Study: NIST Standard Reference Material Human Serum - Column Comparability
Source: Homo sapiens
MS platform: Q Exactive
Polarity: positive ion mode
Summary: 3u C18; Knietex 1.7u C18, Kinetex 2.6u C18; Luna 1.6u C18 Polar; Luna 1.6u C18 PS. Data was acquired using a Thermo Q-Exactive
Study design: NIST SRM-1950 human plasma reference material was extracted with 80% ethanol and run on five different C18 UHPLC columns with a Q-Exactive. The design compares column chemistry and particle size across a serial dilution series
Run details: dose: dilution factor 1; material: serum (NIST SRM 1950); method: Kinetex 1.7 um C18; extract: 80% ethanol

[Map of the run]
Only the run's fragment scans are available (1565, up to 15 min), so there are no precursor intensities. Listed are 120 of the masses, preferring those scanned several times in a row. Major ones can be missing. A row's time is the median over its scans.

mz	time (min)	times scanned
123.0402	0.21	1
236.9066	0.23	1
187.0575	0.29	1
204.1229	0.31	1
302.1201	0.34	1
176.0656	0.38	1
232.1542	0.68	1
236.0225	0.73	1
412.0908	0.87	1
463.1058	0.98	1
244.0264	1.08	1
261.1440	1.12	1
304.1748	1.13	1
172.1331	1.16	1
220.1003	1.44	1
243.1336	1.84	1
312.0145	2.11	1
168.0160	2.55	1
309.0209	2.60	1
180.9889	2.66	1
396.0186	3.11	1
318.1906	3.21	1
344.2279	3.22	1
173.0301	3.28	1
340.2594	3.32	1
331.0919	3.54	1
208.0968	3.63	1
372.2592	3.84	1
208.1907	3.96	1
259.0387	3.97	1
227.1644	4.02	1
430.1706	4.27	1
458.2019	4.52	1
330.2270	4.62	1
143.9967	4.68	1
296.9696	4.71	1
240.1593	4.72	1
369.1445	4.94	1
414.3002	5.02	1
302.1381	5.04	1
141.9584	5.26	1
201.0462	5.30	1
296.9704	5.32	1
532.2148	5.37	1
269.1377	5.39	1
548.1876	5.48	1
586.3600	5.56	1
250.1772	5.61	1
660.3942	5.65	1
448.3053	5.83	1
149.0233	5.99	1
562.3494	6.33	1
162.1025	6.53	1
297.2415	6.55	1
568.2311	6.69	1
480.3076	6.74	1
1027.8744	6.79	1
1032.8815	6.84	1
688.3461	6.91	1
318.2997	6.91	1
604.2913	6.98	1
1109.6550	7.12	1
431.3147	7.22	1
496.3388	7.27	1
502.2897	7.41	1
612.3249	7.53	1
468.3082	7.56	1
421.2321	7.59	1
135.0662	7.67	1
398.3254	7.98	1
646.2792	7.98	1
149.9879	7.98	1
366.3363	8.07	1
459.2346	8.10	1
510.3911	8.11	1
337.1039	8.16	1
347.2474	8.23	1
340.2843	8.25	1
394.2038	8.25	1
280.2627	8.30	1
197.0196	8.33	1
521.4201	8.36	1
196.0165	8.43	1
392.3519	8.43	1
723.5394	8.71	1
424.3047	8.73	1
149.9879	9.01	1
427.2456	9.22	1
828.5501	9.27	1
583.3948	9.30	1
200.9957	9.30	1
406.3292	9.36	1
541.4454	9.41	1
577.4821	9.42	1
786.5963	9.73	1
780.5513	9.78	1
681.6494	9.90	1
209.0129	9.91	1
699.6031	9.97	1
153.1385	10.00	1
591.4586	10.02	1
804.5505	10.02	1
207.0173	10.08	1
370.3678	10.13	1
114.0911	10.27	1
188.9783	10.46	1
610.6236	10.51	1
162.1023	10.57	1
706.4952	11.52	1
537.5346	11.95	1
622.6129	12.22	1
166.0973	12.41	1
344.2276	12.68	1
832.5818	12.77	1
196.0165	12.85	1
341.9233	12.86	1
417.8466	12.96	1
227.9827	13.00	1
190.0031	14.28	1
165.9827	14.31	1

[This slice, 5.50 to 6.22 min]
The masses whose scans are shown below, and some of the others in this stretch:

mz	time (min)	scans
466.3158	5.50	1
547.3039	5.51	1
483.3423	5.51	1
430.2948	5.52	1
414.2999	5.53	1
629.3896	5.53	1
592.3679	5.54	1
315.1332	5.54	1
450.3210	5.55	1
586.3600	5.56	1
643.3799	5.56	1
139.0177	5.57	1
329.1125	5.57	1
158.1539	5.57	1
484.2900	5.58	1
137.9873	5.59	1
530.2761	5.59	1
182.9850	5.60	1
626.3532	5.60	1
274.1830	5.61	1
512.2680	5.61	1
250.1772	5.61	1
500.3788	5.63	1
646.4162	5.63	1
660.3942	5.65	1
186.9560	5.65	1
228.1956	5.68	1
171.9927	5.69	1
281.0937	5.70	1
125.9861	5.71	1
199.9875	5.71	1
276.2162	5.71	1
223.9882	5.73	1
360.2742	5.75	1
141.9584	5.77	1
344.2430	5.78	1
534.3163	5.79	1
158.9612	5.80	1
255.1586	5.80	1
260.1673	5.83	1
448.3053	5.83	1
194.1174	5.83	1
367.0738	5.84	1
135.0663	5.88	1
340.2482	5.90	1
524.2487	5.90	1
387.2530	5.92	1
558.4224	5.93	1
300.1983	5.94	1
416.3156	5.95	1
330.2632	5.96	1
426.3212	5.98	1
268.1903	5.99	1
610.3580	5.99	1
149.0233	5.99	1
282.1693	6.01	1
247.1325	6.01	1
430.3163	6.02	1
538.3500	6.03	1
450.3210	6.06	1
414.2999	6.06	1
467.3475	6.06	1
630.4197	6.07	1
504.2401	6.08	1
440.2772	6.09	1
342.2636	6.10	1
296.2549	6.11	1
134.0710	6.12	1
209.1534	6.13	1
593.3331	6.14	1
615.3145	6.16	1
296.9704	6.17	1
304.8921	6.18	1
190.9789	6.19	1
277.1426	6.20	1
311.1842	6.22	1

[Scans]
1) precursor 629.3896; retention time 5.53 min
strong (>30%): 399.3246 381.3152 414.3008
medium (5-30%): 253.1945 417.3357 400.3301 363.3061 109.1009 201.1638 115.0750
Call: Ion formula probably C33H57O11+. A better scan would help confirm this.

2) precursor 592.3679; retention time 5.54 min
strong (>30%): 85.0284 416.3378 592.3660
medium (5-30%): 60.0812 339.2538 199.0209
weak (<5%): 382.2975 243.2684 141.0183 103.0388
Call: Ion C29H54NO11+, likely [M+H]+ of C29H53NO11; structure open. Estimated probability 0.83.
Candidates for C29H53NO11 [M+H]+, with the chance of each: C[N+](C)(C)CC(CC(=O)[O-])OC(=O)CCCCCCCCCCCCCCCOC1OC(C(=O)O)C(O)C(O)C1O (in silico) 0.17 | other 0.83
Assigned peaks: 592.3660: precursor | 416.3378: C23H46NO5+ (loss of C6H8O6) | 339.2538: C20H35O4+ | 243.2684: C16H35O+ | 141.0183: C6H5O4+ | 85.0284: C4H5O2+ | 60.0812: C3H10N+

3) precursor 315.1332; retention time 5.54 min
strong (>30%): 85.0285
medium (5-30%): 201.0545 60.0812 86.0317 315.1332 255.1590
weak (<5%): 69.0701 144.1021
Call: The ion is C17H19N2O4+. A better scan would help confirm this. Estimated probability 0.92.
Assigned peaks: 315.1332: precursor | 201.0545: C12H9O3+ (loss of C5H10N2O) | 85.0285: C4H5O2+ | 60.0812: C3H10N+

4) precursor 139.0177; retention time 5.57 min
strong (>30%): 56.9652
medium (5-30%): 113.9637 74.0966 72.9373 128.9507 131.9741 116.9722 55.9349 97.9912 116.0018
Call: Likely inorganic or metal-containing ion. Estimated probability 0.80.

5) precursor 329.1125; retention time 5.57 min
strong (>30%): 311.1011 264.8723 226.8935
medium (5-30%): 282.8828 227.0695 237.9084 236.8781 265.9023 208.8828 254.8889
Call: Mass differences fit H2O to 311.1011.

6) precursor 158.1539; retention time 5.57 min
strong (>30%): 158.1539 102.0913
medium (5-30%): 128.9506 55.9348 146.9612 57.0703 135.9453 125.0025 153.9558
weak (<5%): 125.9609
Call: Ion C9H20NO+, likely [M+H]+ of C9H19NO; structure open.

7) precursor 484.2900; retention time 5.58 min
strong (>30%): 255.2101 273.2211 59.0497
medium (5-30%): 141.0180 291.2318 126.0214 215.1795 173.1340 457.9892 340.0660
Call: Tentatively Androsterone glucuronide, CC12CCC3C(CCC4CC(OC5OC(C(=O)O)C(O)C(O)C5O)CCC43C)C1CCC2=O or a related isomer (C25H38O8, [M+NH4]+). Estimated probability 0.67.
Assigned peaks: 291.2318: C19H31O2+ (loss of C6H11NO6) | 273.2211: C19H29O+ | 255.2101: C19H27+ | 215.1795: C16H23+ | 141.0180: C6H5O4+ | 59.0497: C3H7O+

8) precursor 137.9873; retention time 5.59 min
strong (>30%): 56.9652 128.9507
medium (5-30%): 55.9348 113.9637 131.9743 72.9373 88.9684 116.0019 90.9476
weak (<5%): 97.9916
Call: Likely inorganic or metal-containing ion. Estimated probability 0.80.

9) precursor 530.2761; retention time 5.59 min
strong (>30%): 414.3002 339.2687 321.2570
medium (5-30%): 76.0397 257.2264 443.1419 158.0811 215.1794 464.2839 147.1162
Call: Ion C26H44NO8S+, likely [M+H]+ of C26H43NO8S; structure open.

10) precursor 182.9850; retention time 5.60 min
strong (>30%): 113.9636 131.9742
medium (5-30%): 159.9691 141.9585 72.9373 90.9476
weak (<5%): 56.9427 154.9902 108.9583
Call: Likely inorganic or metal-containing ion. Estimated probability 0.80.

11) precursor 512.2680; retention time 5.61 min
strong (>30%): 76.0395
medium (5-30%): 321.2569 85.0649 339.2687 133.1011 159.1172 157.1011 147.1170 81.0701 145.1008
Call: Ion C26H42NO7S+, likely [M+H]+ of C26H41NO7S; structure open. Estimated probability 0.72.
Candidates, with the chance of each: CC(CCC(=O)NCC(=O)O)C1CCC2C3CC=C4CC(OS(=O)(=O)O)CCC4(C)C3CCC12C as [M+H]+ 0.27 | CC(CCC(=O)NCC(=O)O)C1CCC2C3C(O)CC4CC(OS(=O)(=O)O)CCC4(C)C3CCC12C as [M+H-H2O]+ 0.05 | other 0.68
Assigned peaks: 339.2687: C24H35O+ (loss of C2H7NO6S) | 321.2569: C24H33+ | 159.1172: C12H15+ | 157.1011: C12H13+ | 147.1170: C11H15+ | 145.1008: C11H13+ | 133.1011: C10H13+ | 85.0649: C5H9O+ | 81.0701: C6H9+ | 76.0395: C2H6NO2+

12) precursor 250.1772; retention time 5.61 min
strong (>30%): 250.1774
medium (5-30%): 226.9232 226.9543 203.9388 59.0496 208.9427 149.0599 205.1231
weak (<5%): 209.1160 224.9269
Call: Likely inorganic or metal-containing ion. A better scan would help confirm this. Estimated probability 0.78.

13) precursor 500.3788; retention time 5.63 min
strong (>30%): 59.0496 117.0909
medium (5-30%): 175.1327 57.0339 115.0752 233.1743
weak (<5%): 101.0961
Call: Likely PPG (8), CC(O)COC(C)COC(C)COC(C)COC(C)COC(C)COC(C)COC(C)CO (C24H50O9, [M+NH4]+). Estimated probability 0.72. Class: Organooxygen compounds.
Candidates for C24H50O9 [M+NH4]+, with the chance of each: PPG (8), CC(O)COC(C)COC(C)COC(C)COC(C)COC(C)COC(C)COC(C)CO 0.72 | CC(O)COC(C)COC(C)COC(C)COCC(C)OCC(C)OCC(C)OCC(C)O 0.06 | other 0.22
Assigned peaks: 233.1743: C12H25O4+ | 175.1327: C9H19O3+ | 117.0909: C6H13O2+ | 115.0752: C6H11O2+ | 59.0496: C3H7O+ | 57.0339: C3H5O+

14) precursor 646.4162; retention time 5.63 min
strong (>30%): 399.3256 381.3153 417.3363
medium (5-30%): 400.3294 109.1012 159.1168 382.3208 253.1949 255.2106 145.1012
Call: Ion C33H60NO11+, likely [M+NH4]+ of C33H56O11; structure open.

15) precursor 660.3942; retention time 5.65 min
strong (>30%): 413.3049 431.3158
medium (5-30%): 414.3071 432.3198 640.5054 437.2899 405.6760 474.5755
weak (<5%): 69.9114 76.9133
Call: Ion C33H58NO12+, likely [M+NH4]+ of C33H54O12; structure open. Much of the strong signal is not assigned to this ion.

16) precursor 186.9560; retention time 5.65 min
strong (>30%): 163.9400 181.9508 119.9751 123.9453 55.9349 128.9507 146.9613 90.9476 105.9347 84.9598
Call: Likely inorganic or metal-containing ion. Estimated probability 0.80.

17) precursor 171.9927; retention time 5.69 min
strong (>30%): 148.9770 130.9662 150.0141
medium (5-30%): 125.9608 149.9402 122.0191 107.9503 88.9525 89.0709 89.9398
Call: Likely inorganic or metal-containing ion. Estimated probability 0.80.

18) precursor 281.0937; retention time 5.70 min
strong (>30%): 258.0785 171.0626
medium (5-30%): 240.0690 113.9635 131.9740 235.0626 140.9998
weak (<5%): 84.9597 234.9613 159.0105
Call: Likely iron adduct ion: FeC12H21N2O2+. Estimated probability 0.77.

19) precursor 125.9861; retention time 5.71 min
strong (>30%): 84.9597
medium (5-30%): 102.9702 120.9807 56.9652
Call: Likely calcium adduct ion: CaC3H4NO2+. Estimated probability 0.65.

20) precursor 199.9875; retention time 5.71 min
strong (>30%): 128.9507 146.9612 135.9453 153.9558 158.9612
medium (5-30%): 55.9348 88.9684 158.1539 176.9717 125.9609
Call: Likely inorganic or metal-containing ion. Estimated probability 0.80.

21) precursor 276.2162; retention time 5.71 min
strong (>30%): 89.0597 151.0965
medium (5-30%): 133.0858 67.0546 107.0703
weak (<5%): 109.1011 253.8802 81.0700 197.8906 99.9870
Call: Ion formula probably C14H30NO4+. Estimated probability 0.83.
Candidates for C14H26O4 [M+NH4]+, with the chance of each: 2-[2-(2-octa-2,7-dienoxyethoxy)ethoxy]ethanol, C=CCCCC=CCOCCOCCOCCO 0.17 | other 0.83
Assigned peaks: 151.0965: C6H15O4+ (loss of C8H15N) | 109.1011: C8H13+ | 107.0703: C4H11O3+ (loss of C10H19NO) | 81.0700: C6H9+ | 67.0546: C5H7+

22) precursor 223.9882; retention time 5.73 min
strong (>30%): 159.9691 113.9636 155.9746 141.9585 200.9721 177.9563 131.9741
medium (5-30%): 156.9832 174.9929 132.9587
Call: Likely inorganic or metal-containing ion. Estimated probability 0.80.

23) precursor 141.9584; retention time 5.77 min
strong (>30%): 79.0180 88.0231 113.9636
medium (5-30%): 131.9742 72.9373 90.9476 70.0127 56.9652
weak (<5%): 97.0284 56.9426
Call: Likely inorganic or metal-containing ion. Estimated probability 0.80.

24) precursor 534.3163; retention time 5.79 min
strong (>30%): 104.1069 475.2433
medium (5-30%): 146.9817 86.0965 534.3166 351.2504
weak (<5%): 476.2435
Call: Tentatively the lipid LPC 16:0;O (C24H50NO8P, [M+Na]+). Estimated probability 0.97.
Assigned peaks: 534.3166: precursor | 475.2433: C21H41NaO8P+ (loss of C3H9N) | 351.2504: C19H36NaO4+ (loss of C5H14NO4P) | 146.9817: C2H5NaO4P+ | 104.1069: C5H14NO+ | 86.0965: C5H12N+

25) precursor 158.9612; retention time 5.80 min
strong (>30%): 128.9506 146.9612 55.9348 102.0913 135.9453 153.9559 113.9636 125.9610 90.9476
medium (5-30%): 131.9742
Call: Likely inorganic or metal-containing ion. Estimated probability 0.80.

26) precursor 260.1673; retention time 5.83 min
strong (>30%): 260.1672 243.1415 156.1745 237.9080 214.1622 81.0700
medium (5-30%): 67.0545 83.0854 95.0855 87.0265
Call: [M+H]+ of C13H25NO2S; best candidate, uncertain: 2-nonyl-1,3-thiazolidine-4-carboxylic acid, CCCCCCCCCC1NC(C(=O)O)CS1. Estimated probability 0.55. Class: Carboxylic acids and derivatives.
Candidates for C13H25NO2S [M+H]+, with the chance of each: 2-nonyl-1,3-thiazolidine-4-carboxylic acid, CCCCCCCCCC1NC(C(=O)O)CS1 0.55 | other 0.45
Assigned peaks: 260.1672: precursor | 243.1415: C13H23O2S+ (loss of NH3) | 214.1622: C12H24NS+ (loss of CH2O2) | 156.1745: C10H22N+ (loss of C3H4O2S) | 95.0855: C7H11+ (loss of C6H15NO2S) | 87.0265: C4H7S+ (loss of C9H19NO2) | 83.0854: C6H11+ (loss of C7H15NO2S) | 81.0700: C6H9+ (loss of C7H17NO2S) | 67.0545: C5H7+ (loss of C8H19NO2S)

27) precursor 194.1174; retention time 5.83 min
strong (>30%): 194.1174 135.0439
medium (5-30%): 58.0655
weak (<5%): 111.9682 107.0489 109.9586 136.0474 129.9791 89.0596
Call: Ion C11H16NO2+, likely [M]+ of C11H16NO2; structure open. Estimated probability 0.88.
Candidates for C11H16NO2 [M]+, with the chance of each: (4-carboxyphenyl)methyl-trimethylazanium, C[N+](C)(C)Cc1ccc(C(=O)O)cc1 0.56 | (3-carboxyphenyl)methyl-trimethylazanium, C[N+](C)(C)Cc1cccc(C(=O)O)c1 0.06 | other 0.38
Assigned peaks: 194.1174: precursor | 135.0439: C8H7O2+ (loss of C3H9N) | 107.0489: C7H7O+ (loss of C4H9NO) | 58.0655: C3H8N+ (loss of C8H8O2)

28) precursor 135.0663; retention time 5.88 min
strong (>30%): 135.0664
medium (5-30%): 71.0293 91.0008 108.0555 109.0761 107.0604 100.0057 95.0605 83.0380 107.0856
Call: Ion formula probably C6H7N4+.

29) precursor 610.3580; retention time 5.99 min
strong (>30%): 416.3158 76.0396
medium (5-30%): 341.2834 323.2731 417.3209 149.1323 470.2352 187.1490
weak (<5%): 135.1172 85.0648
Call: Tentatively CC(CCC(=O)NCC(=O)O)C1CCC2C3CCC4CC(OC5OC(C(=O)O)C(O)C(O)C5O)CCC4(C)C3CCC12C or a related isomer (C32H51NO10, [M+H]+). Estimated probability 0.52. Class: Steroids and steroid derivatives.
Candidates for C32H51NO10 [M+H]+, with the chance of each: CC(CCC(=O)NCC(=O)O)C1CCC2C3CCC4CC(OC5OC(C(=O)O)C(O)C(O)C5O)CCC4(C)C3CCC12C 0.33 | CC(CCC(=O)NCC(=O)O)C1CCC2C3CCC4CC(OC(=O)C(O)C(O)C(O)C(O)C=O)CCC4(C)C3CCC12C (in silico) 0.04 | other 0.63
Assigned peaks: 416.3158: C26H42NO3+ (loss of C6H10O7) | 341.2834: C24H37O+ | 323.2731: C24H35+ | 187.1490: C14H19+ | 149.1323: C11H17+ | 135.1172: C10H15+ | 85.0648: C5H9O+ | 76.0396: C2H6NO2+

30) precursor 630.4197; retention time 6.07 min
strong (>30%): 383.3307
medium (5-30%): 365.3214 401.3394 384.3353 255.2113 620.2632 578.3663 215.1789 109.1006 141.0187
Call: Ion C33H60NO10+, likely [M+NH4]+ of C33H56O10; structure open. Much of the strong signal is not assigned to this ion.

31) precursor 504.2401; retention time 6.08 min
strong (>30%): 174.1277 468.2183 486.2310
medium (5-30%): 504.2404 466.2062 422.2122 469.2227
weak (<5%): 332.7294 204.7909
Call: Mass differences fit H2O to 486.2310, 2 H2O to 468.2183. Candidate ion formulas, none certain: C21H39NNaO11+ 0.55; C27H38NO6S+ 0.35. Top candidate: [M+Na]+ of C21H39NO11. Assuming C21H39NNaO11+: fragment formulas: 486.2310 C21H37NNaO10+, 174.1277 C12H16N+.

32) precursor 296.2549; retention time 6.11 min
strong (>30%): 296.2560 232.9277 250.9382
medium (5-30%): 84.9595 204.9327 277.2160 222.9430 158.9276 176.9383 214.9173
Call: Likely inorganic or metal-containing ion. Estimated probability 0.80.

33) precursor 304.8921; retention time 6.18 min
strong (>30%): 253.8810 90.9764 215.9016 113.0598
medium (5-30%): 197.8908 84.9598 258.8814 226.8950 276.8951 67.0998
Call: Likely inorganic or metal-containing ion. Estimated probability 0.80.

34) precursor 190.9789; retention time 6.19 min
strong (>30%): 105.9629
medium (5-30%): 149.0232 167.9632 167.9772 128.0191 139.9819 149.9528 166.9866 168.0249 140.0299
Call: Likely inorganic or metal-containing ion. Estimated probability 0.80.

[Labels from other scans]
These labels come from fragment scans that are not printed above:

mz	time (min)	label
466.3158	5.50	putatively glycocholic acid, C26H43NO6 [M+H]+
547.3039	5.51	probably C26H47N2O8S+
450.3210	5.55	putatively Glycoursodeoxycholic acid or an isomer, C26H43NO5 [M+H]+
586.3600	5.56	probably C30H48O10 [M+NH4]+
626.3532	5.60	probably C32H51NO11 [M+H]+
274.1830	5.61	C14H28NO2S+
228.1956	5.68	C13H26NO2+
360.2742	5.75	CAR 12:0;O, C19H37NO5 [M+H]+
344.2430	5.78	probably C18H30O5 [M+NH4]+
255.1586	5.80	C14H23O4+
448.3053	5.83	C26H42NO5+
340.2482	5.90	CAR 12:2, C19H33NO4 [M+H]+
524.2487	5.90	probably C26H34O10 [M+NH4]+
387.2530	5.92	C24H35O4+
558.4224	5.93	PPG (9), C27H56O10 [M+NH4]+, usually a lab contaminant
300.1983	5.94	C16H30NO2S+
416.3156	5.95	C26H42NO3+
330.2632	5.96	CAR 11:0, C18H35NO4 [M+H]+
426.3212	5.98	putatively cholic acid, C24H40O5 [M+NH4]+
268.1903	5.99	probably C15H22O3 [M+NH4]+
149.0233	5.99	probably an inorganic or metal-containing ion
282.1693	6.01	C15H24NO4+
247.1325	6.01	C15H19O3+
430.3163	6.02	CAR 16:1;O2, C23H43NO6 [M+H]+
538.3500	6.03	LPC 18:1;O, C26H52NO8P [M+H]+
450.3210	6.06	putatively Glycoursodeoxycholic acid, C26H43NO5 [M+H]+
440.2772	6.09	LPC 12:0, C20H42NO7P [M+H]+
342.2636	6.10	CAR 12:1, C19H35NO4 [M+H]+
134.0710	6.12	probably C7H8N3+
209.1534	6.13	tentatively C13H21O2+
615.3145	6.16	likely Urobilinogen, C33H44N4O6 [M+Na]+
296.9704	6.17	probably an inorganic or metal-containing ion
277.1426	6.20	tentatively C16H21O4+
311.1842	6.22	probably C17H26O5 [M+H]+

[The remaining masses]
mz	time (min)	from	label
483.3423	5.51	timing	probably [M+NH4]+ of the molecule that gives 466.3158 (putatively glycocholic acid)
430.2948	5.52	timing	probably [M+H-2H2O]+ of the molecule that gives 466.3158 (putatively glycocholic acid)
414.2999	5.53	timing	probably [M+H-2H2O]+ of the molecule that gives 450.3210 (putatively Glycoursodeoxycholic acid or an isomer)
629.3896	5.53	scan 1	tentatively C33H57O11+
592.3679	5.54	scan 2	probably C29H53NO11 [M+H]+
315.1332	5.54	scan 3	probably C17H19N2O4+
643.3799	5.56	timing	probably [M+NH4]+ of the molecule that gives 626.3532 (C32H51NO11)
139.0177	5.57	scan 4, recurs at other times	probably an inorganic or metal-containing ion (perhaps background, or a peak's tail)
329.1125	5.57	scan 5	unassigned
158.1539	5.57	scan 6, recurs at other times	probably C9H19NO [M+H]+ (perhaps background, or a peak's tail)
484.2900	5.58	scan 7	tentatively Androsterone glucuronide or an isomer, C25H38O8 [M+NH4]+
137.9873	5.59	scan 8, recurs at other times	probably an inorganic or metal-containing ion (perhaps background, or a peak's tail)
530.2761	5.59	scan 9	probably C26H43NO8S [M+H]+
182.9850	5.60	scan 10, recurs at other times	probably an inorganic or metal-containing ion (perhaps background, or a peak's tail)
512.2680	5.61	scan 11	probably C26H41NO7S [M+H]+
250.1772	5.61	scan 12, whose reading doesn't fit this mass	unassigned
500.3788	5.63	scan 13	likely PPG (8), C24H50O9 [M+NH4]+, usually a lab contaminant
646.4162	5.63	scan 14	probably C33H56O11 [M+NH4]+
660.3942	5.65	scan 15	probably C33H54O12 [M+NH4]+ (the spectrum may be mixed)
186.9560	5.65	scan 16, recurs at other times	probably an inorganic or metal-containing ion (perhaps background, or a peak's tail)
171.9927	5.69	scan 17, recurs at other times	probably an inorganic or metal-containing ion (perhaps background, or a peak's tail)
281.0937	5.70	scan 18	probably an iron adduct ion
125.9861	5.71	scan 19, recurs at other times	probably a calcium adduct ion (perhaps background, or a peak's tail)
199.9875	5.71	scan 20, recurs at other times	probably an inorganic or metal-containing ion (perhaps background, or a peak's tail)
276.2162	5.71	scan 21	tentatively C14H30NO4+
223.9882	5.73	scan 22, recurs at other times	probably an inorganic or metal-containing ion (perhaps background, or a peak's tail)
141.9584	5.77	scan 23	probably an inorganic or metal-containing ion
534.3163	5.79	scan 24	tentatively LPC 16:0;O, C24H50NO8P [M+Na]+
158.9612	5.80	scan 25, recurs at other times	probably an inorganic or metal-containing ion (perhaps background, or a peak's tail)
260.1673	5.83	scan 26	tentatively 2-nonyl-1,3-thiazolidine-4-carboxylic acid, C13H25NO2S [M+H]+
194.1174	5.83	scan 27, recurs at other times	probably C11H16NO2 [M]+ (perhaps background, or a peak's tail)
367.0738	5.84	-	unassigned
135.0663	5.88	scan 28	tentatively C6H7N4+
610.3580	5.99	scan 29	tentatively CC(CCC(=O)NCC(=O)O)C1CCC2C3CCC4CC(OC5OC(C(=O)O)C(O)C(O)C5O)CCC4(C)C3CCC12C or an isomer, C32H51NO10 [M+H]+
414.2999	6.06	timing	probably [M+H-2H2O]+ of the molecule that gives 450.3210 (putatively Glycoursodeoxycholic acid)
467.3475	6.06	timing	probably [M+NH4]+ of the molecule that gives 450.3210 (putatively Glycoursodeoxycholic acid)
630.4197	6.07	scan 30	probably C33H56O10 [M+NH4]+ (the spectrum may be mixed)
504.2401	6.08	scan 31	unassigned
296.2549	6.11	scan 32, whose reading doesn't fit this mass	unassigned
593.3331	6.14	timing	probably [M+H]+ of the molecule that gives 615.3145 (likely Urobilinogen)
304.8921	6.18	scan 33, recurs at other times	probably an inorganic or metal-containing ion (perhaps background, or a peak's tail)
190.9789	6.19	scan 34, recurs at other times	probably an inorganic or metal-containing ion (perhaps background, or a peak's tail)

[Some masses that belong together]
- At 5.50 min, 3 masses probably come from one molecule, putatively glycocholic acid (C26H43NO6): 466.3158 [M+H]+, 483.3423 [M+NH4]+ and 430.2948 [M+H-2H2O]+.
- At 5.55 min, 2 masses probably come from one molecule, putatively Glycoursodeoxycholic acid or an isomer (C26H43NO5): 450.3210 [M+H]+ and 414.2999 [M+H-2H2O]+.
- At 5.60 min, 2 masses probably come from one molecule, C32H51NO11: 626.3532 [M+H]+ and 643.3799 [M+NH4]+.
- At 6.06 min, 3 masses probably come from one molecule, putatively Glycoursodeoxycholic acid (C26H43NO5): 450.3210 [M+H]+, 467.3475 [M+NH4]+ and 414.2999 [M+H-2H2O]+.
- At 6.16 min, 2 masses probably come from one molecule, likely Urobilinogen (C33H44N4O6): 615.3145 [M+Na]+ and 593.3331 [M+H]+.